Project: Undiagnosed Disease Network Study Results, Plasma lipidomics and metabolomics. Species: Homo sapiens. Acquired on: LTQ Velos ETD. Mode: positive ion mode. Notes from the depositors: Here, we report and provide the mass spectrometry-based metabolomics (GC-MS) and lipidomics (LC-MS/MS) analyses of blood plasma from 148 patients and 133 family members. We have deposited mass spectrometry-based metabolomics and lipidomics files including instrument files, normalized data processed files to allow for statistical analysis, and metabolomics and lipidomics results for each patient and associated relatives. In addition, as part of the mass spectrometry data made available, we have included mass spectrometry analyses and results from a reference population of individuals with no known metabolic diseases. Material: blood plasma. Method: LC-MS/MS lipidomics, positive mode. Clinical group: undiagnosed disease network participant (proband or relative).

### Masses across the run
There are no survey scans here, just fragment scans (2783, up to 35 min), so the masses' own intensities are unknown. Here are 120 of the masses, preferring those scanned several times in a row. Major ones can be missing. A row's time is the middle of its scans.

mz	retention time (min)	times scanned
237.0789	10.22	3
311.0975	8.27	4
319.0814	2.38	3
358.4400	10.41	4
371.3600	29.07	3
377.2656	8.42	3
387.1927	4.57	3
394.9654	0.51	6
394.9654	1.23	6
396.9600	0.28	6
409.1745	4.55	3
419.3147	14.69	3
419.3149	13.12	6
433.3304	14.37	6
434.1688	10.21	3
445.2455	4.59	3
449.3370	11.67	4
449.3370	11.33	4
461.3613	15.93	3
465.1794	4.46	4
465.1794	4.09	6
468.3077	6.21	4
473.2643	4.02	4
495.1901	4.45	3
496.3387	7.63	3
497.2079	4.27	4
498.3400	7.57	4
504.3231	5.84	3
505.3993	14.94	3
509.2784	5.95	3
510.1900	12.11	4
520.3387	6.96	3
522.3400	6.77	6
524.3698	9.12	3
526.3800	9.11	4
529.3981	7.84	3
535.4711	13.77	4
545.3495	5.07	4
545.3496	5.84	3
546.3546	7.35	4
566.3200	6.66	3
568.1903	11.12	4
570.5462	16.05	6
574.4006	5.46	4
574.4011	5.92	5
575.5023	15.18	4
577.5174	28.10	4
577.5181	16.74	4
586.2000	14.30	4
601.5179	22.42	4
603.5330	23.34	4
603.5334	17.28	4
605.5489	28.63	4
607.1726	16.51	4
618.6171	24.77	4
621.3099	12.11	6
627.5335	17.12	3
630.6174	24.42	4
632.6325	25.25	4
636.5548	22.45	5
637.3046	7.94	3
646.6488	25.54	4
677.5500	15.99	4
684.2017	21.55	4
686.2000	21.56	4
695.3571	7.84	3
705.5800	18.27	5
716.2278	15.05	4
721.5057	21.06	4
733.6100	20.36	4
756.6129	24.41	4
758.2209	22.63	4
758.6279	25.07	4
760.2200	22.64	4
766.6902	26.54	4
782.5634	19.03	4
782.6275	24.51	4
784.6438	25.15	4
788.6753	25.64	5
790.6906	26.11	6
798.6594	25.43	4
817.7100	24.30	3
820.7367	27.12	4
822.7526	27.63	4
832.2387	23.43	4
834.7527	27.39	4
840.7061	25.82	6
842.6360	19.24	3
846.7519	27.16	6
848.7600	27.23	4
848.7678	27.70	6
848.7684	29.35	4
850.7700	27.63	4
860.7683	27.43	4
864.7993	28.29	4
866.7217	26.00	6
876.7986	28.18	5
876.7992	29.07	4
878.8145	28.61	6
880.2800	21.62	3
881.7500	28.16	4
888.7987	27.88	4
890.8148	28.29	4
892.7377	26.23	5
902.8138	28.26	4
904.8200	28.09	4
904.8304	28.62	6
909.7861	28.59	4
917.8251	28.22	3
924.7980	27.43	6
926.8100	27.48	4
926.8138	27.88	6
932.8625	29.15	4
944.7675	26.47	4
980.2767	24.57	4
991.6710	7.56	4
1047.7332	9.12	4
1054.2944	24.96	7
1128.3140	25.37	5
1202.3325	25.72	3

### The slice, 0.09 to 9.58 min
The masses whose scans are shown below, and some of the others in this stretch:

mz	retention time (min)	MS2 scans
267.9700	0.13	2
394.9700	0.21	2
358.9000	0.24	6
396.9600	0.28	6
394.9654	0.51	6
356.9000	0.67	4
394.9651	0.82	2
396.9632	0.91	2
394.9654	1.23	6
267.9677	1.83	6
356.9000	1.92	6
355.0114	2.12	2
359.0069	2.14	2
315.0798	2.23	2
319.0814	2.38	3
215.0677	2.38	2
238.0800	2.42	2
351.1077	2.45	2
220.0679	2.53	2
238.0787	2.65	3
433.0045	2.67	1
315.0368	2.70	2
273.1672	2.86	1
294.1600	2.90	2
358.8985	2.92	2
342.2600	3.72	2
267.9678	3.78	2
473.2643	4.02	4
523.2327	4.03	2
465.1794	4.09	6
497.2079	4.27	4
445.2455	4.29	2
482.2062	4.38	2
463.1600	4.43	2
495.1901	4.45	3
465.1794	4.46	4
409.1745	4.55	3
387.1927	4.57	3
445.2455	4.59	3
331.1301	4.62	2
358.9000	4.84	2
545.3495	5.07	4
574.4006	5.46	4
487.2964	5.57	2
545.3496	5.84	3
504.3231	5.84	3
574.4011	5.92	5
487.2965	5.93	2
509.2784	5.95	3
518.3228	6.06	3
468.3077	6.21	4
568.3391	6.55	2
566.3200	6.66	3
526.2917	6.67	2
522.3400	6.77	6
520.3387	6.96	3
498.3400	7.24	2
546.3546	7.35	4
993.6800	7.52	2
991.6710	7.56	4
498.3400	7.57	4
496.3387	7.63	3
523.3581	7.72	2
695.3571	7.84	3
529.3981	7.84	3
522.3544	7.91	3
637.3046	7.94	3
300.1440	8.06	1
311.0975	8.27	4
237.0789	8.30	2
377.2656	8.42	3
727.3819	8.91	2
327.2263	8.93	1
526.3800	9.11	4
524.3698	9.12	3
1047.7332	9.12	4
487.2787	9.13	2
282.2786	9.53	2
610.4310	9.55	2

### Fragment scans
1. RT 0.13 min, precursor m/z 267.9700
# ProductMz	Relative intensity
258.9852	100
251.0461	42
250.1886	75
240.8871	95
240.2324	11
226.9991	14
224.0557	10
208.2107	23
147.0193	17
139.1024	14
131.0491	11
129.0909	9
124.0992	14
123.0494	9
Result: Reads as inorganic or metal-containing ion. A better scan would help confirm this. (p = 0.78)

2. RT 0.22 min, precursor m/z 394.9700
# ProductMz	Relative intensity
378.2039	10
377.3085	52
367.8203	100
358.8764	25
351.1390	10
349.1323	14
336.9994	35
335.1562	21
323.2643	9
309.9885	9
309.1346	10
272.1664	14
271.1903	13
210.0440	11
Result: Reads as inorganic or metal-containing ion. A better scan would help confirm this. (p = 0.78)

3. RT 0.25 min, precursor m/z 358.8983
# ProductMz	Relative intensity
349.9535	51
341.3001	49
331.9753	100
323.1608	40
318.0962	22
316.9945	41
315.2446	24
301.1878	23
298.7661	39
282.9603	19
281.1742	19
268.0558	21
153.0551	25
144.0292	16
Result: Reads as inorganic or metal-containing ion. A better scan would help confirm this. (p = 0.78)

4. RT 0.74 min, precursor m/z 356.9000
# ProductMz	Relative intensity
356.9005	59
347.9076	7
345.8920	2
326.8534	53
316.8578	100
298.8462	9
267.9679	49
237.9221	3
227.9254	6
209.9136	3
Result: Reads as inorganic or metal-containing ion. (p = 0.80)

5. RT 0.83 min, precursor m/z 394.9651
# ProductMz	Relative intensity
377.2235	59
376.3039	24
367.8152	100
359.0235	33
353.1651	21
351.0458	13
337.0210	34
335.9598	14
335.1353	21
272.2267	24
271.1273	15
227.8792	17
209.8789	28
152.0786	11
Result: Reads as inorganic or metal-containing ion. A better scan would help confirm this. (p = 0.78)

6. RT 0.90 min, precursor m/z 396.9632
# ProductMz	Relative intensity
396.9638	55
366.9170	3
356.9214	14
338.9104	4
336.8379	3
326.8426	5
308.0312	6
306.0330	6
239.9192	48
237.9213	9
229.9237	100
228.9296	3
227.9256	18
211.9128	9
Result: Reads as inorganic or metal-containing ion. (p = 0.80)

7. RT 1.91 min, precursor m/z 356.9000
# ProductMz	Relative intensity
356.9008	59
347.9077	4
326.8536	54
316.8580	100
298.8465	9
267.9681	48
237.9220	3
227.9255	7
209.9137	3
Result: Reads as inorganic or metal-containing ion. (p = 0.80)

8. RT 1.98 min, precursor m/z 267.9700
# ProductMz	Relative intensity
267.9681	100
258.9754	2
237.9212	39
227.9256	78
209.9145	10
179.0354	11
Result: Reads as inorganic or metal-containing ion. (p = 0.80)

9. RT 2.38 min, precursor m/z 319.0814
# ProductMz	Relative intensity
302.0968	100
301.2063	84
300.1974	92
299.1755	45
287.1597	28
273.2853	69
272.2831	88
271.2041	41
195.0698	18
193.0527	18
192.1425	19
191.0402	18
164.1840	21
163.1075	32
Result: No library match. No formula scored well. Small ions: 163.1075 C6H15N2O3+.

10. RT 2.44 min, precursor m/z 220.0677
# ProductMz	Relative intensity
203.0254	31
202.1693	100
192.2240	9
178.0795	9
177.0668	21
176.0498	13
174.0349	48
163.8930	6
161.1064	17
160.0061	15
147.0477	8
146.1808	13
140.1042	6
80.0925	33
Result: Tentative composition C11H8F2N3+. Another ion of the same compound would help confirm this. Much of the strong signal is not assigned to this ion.

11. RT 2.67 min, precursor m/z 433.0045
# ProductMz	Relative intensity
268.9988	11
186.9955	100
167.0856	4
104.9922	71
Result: Reads as salt cluster ion (C10H15O10Na6+). (p = 0.87)

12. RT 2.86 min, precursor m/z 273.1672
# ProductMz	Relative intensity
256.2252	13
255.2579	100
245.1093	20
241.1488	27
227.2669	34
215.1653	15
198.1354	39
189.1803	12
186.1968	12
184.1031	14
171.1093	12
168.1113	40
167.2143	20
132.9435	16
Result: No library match. No formula scored well. Losses from the precursor: C2H5NO2 to 198.1354.

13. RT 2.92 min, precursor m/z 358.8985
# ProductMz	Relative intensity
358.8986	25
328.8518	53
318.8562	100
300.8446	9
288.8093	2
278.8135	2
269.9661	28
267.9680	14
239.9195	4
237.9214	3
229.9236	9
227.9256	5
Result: Reads as inorganic or metal-containing ion. (p = 0.80)

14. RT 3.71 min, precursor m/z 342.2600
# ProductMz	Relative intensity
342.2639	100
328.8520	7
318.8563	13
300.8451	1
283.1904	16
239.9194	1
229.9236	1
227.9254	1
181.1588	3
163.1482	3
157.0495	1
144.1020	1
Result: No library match. No formula scored well.

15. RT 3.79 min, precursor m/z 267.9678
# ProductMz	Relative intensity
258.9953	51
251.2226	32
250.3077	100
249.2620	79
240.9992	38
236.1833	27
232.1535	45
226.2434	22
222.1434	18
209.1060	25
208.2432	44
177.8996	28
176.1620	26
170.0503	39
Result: Reads as inorganic or metal-containing ion. A better scan would help confirm this. (p = 0.78)

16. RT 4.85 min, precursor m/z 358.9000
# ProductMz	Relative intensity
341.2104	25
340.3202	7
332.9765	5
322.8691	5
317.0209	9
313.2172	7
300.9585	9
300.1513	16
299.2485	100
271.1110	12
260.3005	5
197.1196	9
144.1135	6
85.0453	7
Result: Reads as inorganic or metal-containing ion. A better scan would help confirm this. (p = 0.77)

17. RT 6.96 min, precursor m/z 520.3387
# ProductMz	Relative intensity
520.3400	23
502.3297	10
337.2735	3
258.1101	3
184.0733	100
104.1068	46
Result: lysophosphatidylcholine; LPC 18:2; C26H50NO7P; [M+H]+.
Peaks: 520.3400 precursor | 502.3297 C26H49NO6P+ (H2O lost) | 184.0733 C5H15NO4P+ | 104.1068 C5H14NO+

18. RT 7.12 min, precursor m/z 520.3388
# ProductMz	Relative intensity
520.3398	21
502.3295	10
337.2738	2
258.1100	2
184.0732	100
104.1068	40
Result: Level 3: LPC 18:2 | C26H50NO7P | [M+H]+.
Peaks: 520.3398 precursor | 502.3295 C26H49NO6P+ (H2O lost) | 184.0732 C5H15NO4P+ | 104.1068 C5H14NO+

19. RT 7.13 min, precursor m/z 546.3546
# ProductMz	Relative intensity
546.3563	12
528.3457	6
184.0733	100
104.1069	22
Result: Level 3: LPC 20:3 | C28H52NO7P | [M+H]+. The chain is known only by its carbons and double bonds.
Peaks: 546.3563 precursor | 528.3457 C28H51NO6P+ (H2O lost) | 184.0733 C5H15NO4P+ | 104.1069 C5H14NO+

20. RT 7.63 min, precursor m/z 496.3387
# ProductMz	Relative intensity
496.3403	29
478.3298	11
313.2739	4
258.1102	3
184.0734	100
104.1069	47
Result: Fragments are those of a lysophosphatidylcholine. Mass fits LPC 16:0, C24H50NO7P, as [M+H]+.
Peaks: 496.3403 precursor | 478.3298 C24H49NO6P+ (H2O lost) | 184.0734 C5H15NO4P+ | 104.1069 C5H14NO+

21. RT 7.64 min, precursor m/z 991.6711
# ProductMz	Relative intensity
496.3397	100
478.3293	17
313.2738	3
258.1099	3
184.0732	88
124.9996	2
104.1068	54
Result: Comes out with scan 20, and together they fit one molecule, C24H50NO7P, as [M+H]+ there and [2M+H]+ here. So this ion is probably C48H101N2O14P2+.
Peaks: 496.3397 C24H51NO7P+ | 478.3293 C24H49NO6P+ | 184.0732 C5H15NO4P+ | 104.1068 C5H14NO+

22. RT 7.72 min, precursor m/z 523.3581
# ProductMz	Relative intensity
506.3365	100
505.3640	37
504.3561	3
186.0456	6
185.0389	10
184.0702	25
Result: The ion is C26H53NO7P+. What was isolated is the M+1 isotope of that ion. (p = 0.97)

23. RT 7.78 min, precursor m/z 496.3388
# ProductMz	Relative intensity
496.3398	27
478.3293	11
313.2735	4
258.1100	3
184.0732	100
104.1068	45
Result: [M+H]+ of LPC 16:0, C24H50NO7P (rule-based lipid annotation).
Peaks: 496.3398 precursor | 478.3293 C24H49NO6P+ (H2O lost) | 184.0732 C5H15NO4P+ | 104.1068 C5H14NO+

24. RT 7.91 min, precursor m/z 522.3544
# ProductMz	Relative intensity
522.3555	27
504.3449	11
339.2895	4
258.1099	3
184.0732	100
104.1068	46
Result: LPC 18:1, C26H52NO7P, [M+H]+; lysophosphatidylcholine by its class-specific fragments.
Peaks: 522.3555 precursor | 504.3449 C26H51NO6P+ (H2O lost) | 184.0732 C5H15NO4P+ | 104.1068 C5H14NO+

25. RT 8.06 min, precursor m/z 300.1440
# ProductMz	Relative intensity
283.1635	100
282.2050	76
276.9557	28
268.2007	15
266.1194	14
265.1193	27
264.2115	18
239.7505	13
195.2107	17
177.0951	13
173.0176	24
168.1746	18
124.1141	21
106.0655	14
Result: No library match. No formula scored well. Small ions: 106.0655 C7H8N+.

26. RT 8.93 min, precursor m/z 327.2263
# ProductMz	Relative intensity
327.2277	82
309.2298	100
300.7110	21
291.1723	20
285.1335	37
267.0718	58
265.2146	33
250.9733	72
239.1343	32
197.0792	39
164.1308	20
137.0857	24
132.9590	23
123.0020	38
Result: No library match. No formula scored well.

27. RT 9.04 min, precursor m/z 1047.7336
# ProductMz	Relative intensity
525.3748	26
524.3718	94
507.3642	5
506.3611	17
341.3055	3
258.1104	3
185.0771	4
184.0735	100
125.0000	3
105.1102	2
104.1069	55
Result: The ion is C52H109N2O14P2+. (p = 0.99). Class: Glycerophospholipids.
Peaks: 184.0735 C5H15NO4P+ | 104.1069 C5H14NO+

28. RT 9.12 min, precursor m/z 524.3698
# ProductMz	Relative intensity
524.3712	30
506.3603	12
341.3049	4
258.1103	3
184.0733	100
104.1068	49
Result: [M+H]+ of LPC 18:0, C26H54NO7P (rule-based lipid annotation).
Peaks: 524.3712 precursor | 506.3603 C26H53NO6P+ (H2O lost) | 184.0733 C5H15NO4P+ | 104.1068 C5H14NO+

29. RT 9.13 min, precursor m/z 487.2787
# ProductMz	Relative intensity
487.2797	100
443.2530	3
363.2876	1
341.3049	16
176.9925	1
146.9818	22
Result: Ion C23H45NaO7P+, likely [M+Na]+ of C23H45O7P; structure open. (p = 0.90). Class: Glycerophospholipids.
Chance of each structure for C23H45O7P [M+Na]+: CCCCCCCCCCCCCCCCCC(=O)OCC(O)COP1(=O)OCCO1 (in silico), p=19% | not listed, p=81%
Peaks: 487.2797 precursor | 443.2530 C21H41NaO6P+ (C2H4O lost) | 341.3049 C21H41O3+ | 146.9818 C2H5NaO4P+

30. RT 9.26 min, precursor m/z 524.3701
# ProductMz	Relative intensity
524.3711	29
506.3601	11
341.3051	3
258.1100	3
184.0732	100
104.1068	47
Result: [M+H]+ of LPC 18:0, C26H54NO7P (rule-based lipid annotation).
Peaks: 524.3711 precursor | 506.3601 C26H53NO6P+ (H2O lost) | 184.0732 C5H15NO4P+ | 104.1068 C5H14NO+

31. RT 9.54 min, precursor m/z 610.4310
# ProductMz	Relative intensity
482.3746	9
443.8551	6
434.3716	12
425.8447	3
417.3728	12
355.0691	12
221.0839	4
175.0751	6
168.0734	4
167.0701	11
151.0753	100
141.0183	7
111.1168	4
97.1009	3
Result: Ion C34H60NO8+, likely [M+NH4]+ of C34H56O8; structure open. (p = 0.91). Class: Prenol lipids.
Chance of each structure for C34H56O8 [M+NH4]+: Cc1c(OC2OC(C(=O)O)C(O)C(O)C2O)cc2c(c1C)OC(C)(CCCC(C)CCCC(C)CCCC(C)C)CC2 (in silico), p=14% | not listed, p=86%
Peaks: 417.3728 C28H49O2+ | 175.0751 C11H11O2+ | 167.0701 C9H11O3+ | 151.0753 C9H11O2+ | 141.0183 C6H5O4+

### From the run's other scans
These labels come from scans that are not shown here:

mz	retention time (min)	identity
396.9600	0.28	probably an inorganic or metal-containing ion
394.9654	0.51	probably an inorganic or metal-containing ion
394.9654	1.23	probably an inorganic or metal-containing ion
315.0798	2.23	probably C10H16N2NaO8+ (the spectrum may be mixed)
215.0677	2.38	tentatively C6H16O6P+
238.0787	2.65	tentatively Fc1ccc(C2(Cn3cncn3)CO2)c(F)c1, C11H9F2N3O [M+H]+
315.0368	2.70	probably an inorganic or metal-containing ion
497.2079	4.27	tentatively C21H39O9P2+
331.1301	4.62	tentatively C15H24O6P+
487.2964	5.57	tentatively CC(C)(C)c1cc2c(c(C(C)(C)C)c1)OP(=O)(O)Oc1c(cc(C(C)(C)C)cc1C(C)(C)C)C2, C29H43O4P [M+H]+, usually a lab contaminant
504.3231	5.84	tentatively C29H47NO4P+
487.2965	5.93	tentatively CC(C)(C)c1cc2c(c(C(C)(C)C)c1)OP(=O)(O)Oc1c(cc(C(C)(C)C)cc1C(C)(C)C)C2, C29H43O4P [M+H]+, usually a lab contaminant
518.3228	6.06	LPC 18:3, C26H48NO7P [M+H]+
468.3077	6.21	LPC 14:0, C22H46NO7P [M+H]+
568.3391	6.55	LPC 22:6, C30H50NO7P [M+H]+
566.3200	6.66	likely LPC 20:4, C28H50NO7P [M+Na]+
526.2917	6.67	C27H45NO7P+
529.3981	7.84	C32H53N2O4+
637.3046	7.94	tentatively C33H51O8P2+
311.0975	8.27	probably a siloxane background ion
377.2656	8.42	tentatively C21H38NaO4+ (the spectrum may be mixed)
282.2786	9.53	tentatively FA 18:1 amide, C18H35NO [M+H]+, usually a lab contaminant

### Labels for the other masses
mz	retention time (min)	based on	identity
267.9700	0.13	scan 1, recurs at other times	probably an inorganic or metal-containing ion (perhaps background, or a peak's tail)
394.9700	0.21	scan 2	probably an inorganic or metal-containing ion
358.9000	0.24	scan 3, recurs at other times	probably an inorganic or metal-containing ion (perhaps background, or a peak's tail)
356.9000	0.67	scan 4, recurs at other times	probably an inorganic or metal-containing ion (perhaps background, or a peak's tail)
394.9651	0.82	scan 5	probably an inorganic or metal-containing ion
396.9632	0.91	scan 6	probably an inorganic or metal-containing ion
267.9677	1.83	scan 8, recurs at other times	probably an inorganic or metal-containing ion (perhaps background, or a peak's tail)
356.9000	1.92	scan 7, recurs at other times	probably an inorganic or metal-containing ion (perhaps background, or a peak's tail)
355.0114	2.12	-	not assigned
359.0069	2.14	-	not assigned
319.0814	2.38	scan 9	not assigned
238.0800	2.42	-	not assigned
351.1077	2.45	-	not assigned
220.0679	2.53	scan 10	tentatively C11H8F2N3+ (the spectrum may be mixed)
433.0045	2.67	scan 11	probably a salt cluster ion
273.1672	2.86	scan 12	not assigned
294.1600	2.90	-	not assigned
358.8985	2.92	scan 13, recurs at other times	probably an inorganic or metal-containing ion (perhaps background, or a peak's tail)
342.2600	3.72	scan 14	not assigned
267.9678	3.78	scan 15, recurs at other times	probably an inorganic or metal-containing ion (perhaps background, or a peak's tail)
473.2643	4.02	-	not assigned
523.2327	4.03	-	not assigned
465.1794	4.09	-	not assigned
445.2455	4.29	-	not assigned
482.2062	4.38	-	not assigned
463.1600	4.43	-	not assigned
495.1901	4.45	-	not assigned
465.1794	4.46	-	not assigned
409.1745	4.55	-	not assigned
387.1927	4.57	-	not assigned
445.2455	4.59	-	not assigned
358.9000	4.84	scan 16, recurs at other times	probably an inorganic or metal-containing ion (perhaps background, or a peak's tail)
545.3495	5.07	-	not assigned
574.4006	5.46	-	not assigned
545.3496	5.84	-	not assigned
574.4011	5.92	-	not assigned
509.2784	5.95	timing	probably [M+Na]+ of the molecule that gives 487.2965 (C29H43O4P), usually a lab contaminant
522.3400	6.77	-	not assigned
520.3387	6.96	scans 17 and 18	LPC 18:2, C26H50NO7P [M+H]+
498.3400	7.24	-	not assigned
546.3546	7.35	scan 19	LPC 20:3, C28H52NO7P [M+H]+
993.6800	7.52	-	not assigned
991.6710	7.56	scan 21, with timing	probably [2M+H]+ of the molecule that gives 496.3387 (LPC 16:0)
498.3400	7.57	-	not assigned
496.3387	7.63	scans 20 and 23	LPC 16:0, C24H50NO7P [M+H]+
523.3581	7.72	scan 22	perhaps an isotope peak of C26H53NO7P+
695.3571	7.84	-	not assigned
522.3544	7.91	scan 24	LPC 18:1, C26H52NO7P [M+H]+
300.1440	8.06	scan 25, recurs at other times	not assigned (perhaps background, or a peak's tail)
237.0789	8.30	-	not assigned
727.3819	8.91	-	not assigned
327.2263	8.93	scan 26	not assigned
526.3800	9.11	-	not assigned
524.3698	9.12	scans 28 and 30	LPC 18:0, C26H54NO7P [M+H]+
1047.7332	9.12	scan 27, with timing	probably [2M+H]+ of the molecule that gives 524.3698 (LPC 18:0)
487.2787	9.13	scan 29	probably C23H45O7P [M+Na]+
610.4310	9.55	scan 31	probably C34H56O8 [M+NH4]+

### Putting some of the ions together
- At 5.93 min, 2 masses probably come from one molecule, tentatively CC(C)(C)c1cc2c(c(C(C)(C)C)c1)OP(=O)(O)Oc1c(cc(C(C)(C)C)cc1C(C)(C)C)C2 (C29H43O4P), usually a lab contaminant: 487.2965 [M+H]+ and 509.2784 [M+Na]+.
- At 7.63 min, 2 masses probably come from one molecule, LPC 16:0 (C24H50NO7P): 496.3387 [M+H]+ and 991.6710 [2M+H]+.
- At 9.12 min, 2 masses probably come from one molecule, LPC 18:0 (C26H54NO7P): 524.3698 [M+H]+ and 1047.7332 [2M+H]+.